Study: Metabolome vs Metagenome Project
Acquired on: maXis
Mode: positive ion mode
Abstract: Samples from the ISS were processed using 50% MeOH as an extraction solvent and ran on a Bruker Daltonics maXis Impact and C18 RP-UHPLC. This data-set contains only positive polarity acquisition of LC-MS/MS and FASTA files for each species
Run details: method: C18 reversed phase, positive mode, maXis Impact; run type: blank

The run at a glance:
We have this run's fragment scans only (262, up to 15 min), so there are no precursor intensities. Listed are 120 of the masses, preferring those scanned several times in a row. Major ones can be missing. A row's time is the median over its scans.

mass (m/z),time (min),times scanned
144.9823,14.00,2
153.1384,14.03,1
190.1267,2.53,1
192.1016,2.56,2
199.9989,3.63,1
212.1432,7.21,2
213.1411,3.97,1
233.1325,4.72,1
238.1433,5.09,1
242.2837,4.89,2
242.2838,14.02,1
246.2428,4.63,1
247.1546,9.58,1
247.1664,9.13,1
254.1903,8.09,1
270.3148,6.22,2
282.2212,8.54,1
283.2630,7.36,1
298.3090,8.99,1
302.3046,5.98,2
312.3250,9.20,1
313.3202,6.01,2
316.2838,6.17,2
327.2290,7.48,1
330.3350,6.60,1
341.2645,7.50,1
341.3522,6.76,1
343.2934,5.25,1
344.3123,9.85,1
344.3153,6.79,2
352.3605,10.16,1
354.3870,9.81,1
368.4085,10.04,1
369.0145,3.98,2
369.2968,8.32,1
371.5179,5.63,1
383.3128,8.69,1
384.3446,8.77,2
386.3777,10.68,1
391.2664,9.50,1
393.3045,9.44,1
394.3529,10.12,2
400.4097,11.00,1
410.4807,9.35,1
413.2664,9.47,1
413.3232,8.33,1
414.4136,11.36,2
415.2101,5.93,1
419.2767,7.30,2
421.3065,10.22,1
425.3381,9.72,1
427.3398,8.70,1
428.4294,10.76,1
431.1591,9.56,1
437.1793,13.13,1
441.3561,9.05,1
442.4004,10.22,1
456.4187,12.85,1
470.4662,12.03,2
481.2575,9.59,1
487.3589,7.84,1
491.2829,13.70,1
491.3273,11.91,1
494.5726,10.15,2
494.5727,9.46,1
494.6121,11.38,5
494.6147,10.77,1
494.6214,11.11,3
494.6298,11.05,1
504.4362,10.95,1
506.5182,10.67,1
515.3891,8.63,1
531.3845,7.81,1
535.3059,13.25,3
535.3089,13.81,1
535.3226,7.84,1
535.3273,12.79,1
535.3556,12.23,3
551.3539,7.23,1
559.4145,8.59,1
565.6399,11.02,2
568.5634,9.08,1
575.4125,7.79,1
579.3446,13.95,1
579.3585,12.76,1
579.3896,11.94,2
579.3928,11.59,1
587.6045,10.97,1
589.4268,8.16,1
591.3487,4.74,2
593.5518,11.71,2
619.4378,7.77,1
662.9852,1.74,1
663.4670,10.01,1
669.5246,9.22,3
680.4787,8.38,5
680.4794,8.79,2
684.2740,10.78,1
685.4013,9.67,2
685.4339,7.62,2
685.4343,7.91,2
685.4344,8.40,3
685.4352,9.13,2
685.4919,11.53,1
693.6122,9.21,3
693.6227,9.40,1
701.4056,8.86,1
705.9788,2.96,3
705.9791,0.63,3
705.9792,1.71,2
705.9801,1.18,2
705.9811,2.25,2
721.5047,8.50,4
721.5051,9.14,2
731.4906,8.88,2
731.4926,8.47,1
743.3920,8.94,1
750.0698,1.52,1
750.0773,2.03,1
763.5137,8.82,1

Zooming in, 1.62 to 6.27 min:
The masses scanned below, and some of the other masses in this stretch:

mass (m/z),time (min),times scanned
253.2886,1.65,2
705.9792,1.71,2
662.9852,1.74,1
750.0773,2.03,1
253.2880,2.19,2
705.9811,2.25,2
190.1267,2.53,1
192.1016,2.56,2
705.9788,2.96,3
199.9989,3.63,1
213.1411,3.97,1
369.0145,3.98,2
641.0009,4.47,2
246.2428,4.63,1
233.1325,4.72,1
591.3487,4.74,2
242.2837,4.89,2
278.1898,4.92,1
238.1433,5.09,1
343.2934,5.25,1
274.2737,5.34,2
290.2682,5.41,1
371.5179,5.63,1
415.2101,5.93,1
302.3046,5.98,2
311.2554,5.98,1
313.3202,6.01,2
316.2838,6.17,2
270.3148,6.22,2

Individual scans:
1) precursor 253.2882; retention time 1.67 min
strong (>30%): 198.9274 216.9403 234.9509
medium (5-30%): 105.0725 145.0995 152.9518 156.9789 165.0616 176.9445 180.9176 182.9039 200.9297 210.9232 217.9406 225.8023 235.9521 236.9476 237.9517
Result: No confident match or formula.

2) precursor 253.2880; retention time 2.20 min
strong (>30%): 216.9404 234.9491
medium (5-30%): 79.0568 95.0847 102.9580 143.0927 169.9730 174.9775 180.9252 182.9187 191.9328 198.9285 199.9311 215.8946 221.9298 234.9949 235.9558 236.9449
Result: No confident match or formula.

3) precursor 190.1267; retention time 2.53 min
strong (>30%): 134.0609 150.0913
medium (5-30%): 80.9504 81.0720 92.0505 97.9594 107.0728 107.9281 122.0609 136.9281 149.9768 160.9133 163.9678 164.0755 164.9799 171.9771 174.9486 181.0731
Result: Not annotated.

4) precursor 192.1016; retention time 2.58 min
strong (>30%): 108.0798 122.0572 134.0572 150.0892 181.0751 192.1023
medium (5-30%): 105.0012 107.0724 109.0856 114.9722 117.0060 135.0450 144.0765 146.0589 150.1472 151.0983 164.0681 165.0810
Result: Composition C11H14NO2+; not identified further. Some main peaks are unassigned, so the spectrum may be mixed.

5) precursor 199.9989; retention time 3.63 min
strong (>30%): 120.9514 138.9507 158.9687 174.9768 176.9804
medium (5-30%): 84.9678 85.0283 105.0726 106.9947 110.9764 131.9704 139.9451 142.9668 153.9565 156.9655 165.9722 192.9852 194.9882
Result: Likely inorganic or metal-containing ion. Estimated probability 0.65.

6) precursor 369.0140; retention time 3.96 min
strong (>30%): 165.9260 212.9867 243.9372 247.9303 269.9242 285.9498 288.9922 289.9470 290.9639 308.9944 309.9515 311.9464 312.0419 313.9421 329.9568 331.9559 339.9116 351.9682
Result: Likely inorganic or metal-containing ion. Estimated probability 0.65.

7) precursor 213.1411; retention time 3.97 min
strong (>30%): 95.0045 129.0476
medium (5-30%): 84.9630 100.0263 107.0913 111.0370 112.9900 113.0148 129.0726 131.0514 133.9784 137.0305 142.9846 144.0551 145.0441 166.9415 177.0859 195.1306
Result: Losses from the precursor: H2O to 195.1306.

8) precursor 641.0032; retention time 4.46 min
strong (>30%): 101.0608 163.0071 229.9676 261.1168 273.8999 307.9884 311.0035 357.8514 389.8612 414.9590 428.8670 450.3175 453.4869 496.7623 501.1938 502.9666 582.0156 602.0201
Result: Likely inorganic or metal-containing ion. Estimated probability 0.65.

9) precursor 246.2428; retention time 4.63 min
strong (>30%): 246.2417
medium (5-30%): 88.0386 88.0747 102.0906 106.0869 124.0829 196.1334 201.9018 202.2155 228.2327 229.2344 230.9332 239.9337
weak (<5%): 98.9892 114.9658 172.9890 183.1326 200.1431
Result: Composition C14H32NO2+; not identified further.

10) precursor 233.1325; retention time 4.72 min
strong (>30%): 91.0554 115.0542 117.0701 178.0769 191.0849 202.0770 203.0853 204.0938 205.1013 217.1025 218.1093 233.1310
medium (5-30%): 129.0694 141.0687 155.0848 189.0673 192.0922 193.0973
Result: Composition C18H17+; not identified further. Estimated probability 1.00. Class: Dibenzocycloheptenes.
Peak assignments: m/z 115.0542 C9H7+ loss of C9H10 | m/z 117.0701 C9H9+ loss of C9H8 | m/z 129.0694 C10H9+ loss of C8H8 | m/z 141.0687 C11H9+ loss of C7H8 | m/z 155.0848 C12H11+ loss of C6H6 | m/z 178.0769 C14H10+• | m/z 191.0849 C15H11+ loss of C3H6 | m/z 192.0922 C15H12+• | m/z 203.0853 C16H11+ loss of C2H6 | m/z 204.0938 C16H12+• | m/z 205.1013 C16H13+ loss of C2H4 | m/z 218.1093 C17H14+• | m/z 233.1310 precursor

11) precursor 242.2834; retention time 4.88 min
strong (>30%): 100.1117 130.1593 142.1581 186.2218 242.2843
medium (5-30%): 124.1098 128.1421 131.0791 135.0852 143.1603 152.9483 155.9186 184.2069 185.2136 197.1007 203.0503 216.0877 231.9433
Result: Composition C16H36N+; not identified further. Estimated probability 0.95. Class: Organonitrogen compounds. This scan alone may not settle the call.
Peak assignments: m/z 100.1117 C6H14N+ loss of C10H22 | m/z 130.1593 C8H20N+ loss of C8H16 | m/z 142.1581 C9H20N+ loss of C7H16 | m/z 184.2069 C12H26N+ loss of C4H10 | m/z 186.2218 C12H28N+ loss of C4H8 | m/z 242.2843 precursor

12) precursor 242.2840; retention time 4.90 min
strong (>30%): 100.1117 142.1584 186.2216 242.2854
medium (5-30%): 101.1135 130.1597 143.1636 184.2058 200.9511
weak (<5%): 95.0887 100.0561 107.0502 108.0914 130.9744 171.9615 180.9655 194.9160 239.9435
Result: Composition C16H36N+; not identified further. Estimated probability 0.98. Class: Organonitrogen compounds. This scan alone may not settle the call.
Peak assignments: m/z 100.1117 C6H14N+ loss of C10H22 | m/z 130.1597 C8H20N+ loss of C8H16 | m/z 142.1584 C9H20N+ loss of C7H16 | m/z 184.2058 C12H26N+ loss of C4H10 | m/z 186.2216 C12H28N+ loss of C4H8 | m/z 242.2854 precursor

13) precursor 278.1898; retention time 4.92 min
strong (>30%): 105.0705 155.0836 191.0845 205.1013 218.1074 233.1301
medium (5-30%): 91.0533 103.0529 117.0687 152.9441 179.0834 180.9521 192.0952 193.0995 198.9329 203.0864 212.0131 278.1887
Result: Composition C20H24N+; not identified further. Some main peaks are unassigned, so the spectrum may be mixed.

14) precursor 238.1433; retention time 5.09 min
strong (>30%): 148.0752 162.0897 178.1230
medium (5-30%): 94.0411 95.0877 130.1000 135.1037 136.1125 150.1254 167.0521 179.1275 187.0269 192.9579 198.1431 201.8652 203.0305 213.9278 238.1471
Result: Ion formula probably C13H20NO3+. Some main peaks are unassigned, so the spectrum may be mixed.

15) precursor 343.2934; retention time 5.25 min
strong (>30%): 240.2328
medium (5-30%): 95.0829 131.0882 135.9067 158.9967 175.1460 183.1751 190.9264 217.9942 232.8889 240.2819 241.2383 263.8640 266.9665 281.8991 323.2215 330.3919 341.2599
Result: Ion formula probably C19H39N2O3+. This scan alone may not settle the call. Estimated probability 0.83.
Peak assignments: m/z 183.1751 C12H23O+ loss of C7H16N2O2 | m/z 240.2328 C15H30NO+ loss of C4H9NO2

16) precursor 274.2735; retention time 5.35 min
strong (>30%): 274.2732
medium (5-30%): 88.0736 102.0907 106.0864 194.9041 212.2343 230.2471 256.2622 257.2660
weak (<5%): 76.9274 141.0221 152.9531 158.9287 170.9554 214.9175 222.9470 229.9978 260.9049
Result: Composition C16H36NO2+; not identified further.

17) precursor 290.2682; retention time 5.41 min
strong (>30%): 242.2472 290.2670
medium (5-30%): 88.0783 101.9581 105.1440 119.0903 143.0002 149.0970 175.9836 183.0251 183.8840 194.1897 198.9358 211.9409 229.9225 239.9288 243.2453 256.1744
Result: Ion formula probably C16H36NO3+. Estimated probability 0.68.
Peak assignments: m/z 194.1897 C13H24N+ | m/z 242.2472 C15H32NO+ loss of CH4O2 | m/z 290.2670 precursor

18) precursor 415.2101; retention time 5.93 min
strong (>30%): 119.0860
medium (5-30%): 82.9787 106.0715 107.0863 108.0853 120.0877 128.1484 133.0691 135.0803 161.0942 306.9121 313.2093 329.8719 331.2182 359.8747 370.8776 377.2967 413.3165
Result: Likely formula C22H32O6 ([M+Na]+, ion C22H32NaO6+). Some main peaks are unassigned, so the spectrum may be mixed.

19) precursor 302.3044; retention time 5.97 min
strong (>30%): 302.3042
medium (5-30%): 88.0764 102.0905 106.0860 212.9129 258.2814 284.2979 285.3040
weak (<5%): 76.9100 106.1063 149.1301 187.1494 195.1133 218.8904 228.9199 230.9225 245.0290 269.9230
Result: Ion formula probably C18H40NO2+.

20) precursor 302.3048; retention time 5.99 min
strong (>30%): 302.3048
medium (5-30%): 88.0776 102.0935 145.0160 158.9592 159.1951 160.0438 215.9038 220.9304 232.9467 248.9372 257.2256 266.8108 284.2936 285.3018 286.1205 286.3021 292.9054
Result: Ion formula probably C18H40NO2+. Some main peaks are unassigned, so the spectrum may be mixed.

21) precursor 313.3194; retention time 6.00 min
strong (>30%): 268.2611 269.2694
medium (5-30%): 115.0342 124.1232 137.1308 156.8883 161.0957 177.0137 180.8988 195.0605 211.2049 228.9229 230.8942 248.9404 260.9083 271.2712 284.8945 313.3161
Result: Ion formula probably C19H41N2O+. This scan alone may not settle the call.

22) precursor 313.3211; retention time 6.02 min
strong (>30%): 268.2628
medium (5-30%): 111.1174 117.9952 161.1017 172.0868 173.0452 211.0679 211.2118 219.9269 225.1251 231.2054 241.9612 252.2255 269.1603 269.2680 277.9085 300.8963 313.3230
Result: Ion formula probably C19H41N2O+. Estimated probability 0.78.
Peak assignments: m/z 111.1174 C8H15+ | m/z 268.2628 C17H34NO+ loss of C2H7N | m/z 313.3230 precursor

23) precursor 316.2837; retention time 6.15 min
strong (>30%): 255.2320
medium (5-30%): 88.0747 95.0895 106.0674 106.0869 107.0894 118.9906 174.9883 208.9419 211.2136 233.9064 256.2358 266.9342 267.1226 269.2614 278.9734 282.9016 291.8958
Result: Ion formula probably C18H38NO3+. Estimated probability 0.86.
Peak assignments: m/z 88.0747 C4H10NO+ | m/z 106.0869 C4H12NO2+ | m/z 255.2320 C16H31O2+ loss of C2H7NO

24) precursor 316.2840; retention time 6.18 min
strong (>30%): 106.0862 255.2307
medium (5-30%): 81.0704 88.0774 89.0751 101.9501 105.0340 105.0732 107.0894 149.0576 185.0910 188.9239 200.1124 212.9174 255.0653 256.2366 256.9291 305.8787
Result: Likely formula C18H37NO3 ([M+H]+, ion C18H38NO3+). Estimated probability 0.72.
Peak assignments: m/z 81.0704 C6H9+ | m/z 106.0862 C4H12NO2+ | m/z 255.2307 C16H31O2+ loss of C2H7NO

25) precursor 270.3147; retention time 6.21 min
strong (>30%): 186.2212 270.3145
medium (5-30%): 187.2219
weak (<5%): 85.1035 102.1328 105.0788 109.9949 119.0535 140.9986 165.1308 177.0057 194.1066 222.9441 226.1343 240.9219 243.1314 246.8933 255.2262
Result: Ion formula probably C18H40N+. Estimated probability 0.86. Class: Organonitrogen compounds.
Peak assignments: m/z 186.2212 C12H28N+ loss of C6H12 | m/z 270.3145 precursor

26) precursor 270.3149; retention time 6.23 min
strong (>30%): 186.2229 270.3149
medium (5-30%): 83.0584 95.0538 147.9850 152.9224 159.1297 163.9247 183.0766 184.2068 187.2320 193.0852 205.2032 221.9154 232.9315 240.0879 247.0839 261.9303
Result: Ion formula probably C18H40N+.

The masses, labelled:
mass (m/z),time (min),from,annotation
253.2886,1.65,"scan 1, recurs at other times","unassigned (perhaps background, or a peak's tail)"
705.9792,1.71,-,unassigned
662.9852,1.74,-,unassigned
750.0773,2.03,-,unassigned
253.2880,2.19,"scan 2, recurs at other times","unassigned (perhaps background, or a peak's tail)"
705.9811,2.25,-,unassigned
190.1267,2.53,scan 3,unassigned
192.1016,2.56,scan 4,probably C11H14NO2+ (the spectrum may be mixed)
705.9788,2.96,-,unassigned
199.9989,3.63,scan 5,probably an inorganic or metal-containing ion
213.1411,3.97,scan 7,unassigned
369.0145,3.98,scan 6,probably an inorganic or metal-containing ion
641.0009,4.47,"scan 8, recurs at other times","probably an inorganic or metal-containing ion (perhaps background, or a peak's tail)"
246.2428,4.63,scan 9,probably C14H32NO2+
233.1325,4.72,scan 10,C18H17+
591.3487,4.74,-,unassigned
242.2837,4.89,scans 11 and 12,probably C16H36N+
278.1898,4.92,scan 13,probably C20H24N+ (the spectrum may be mixed)
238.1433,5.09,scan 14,tentatively C13H20NO3+ (the spectrum may be mixed)
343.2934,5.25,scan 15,tentatively C19H39N2O3+
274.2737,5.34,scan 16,probably C16H36NO2+
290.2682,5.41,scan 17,tentatively C16H36NO3+
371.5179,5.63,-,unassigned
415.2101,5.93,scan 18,probably C22H32O6 [M+Na]+ (the spectrum may be mixed)
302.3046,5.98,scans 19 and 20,tentatively C18H40NO2+
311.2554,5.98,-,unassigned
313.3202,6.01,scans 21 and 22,tentatively C19H41N2O+
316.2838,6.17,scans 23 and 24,probably C18H37NO3 [M+H]+
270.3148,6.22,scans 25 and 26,tentatively C18H40N+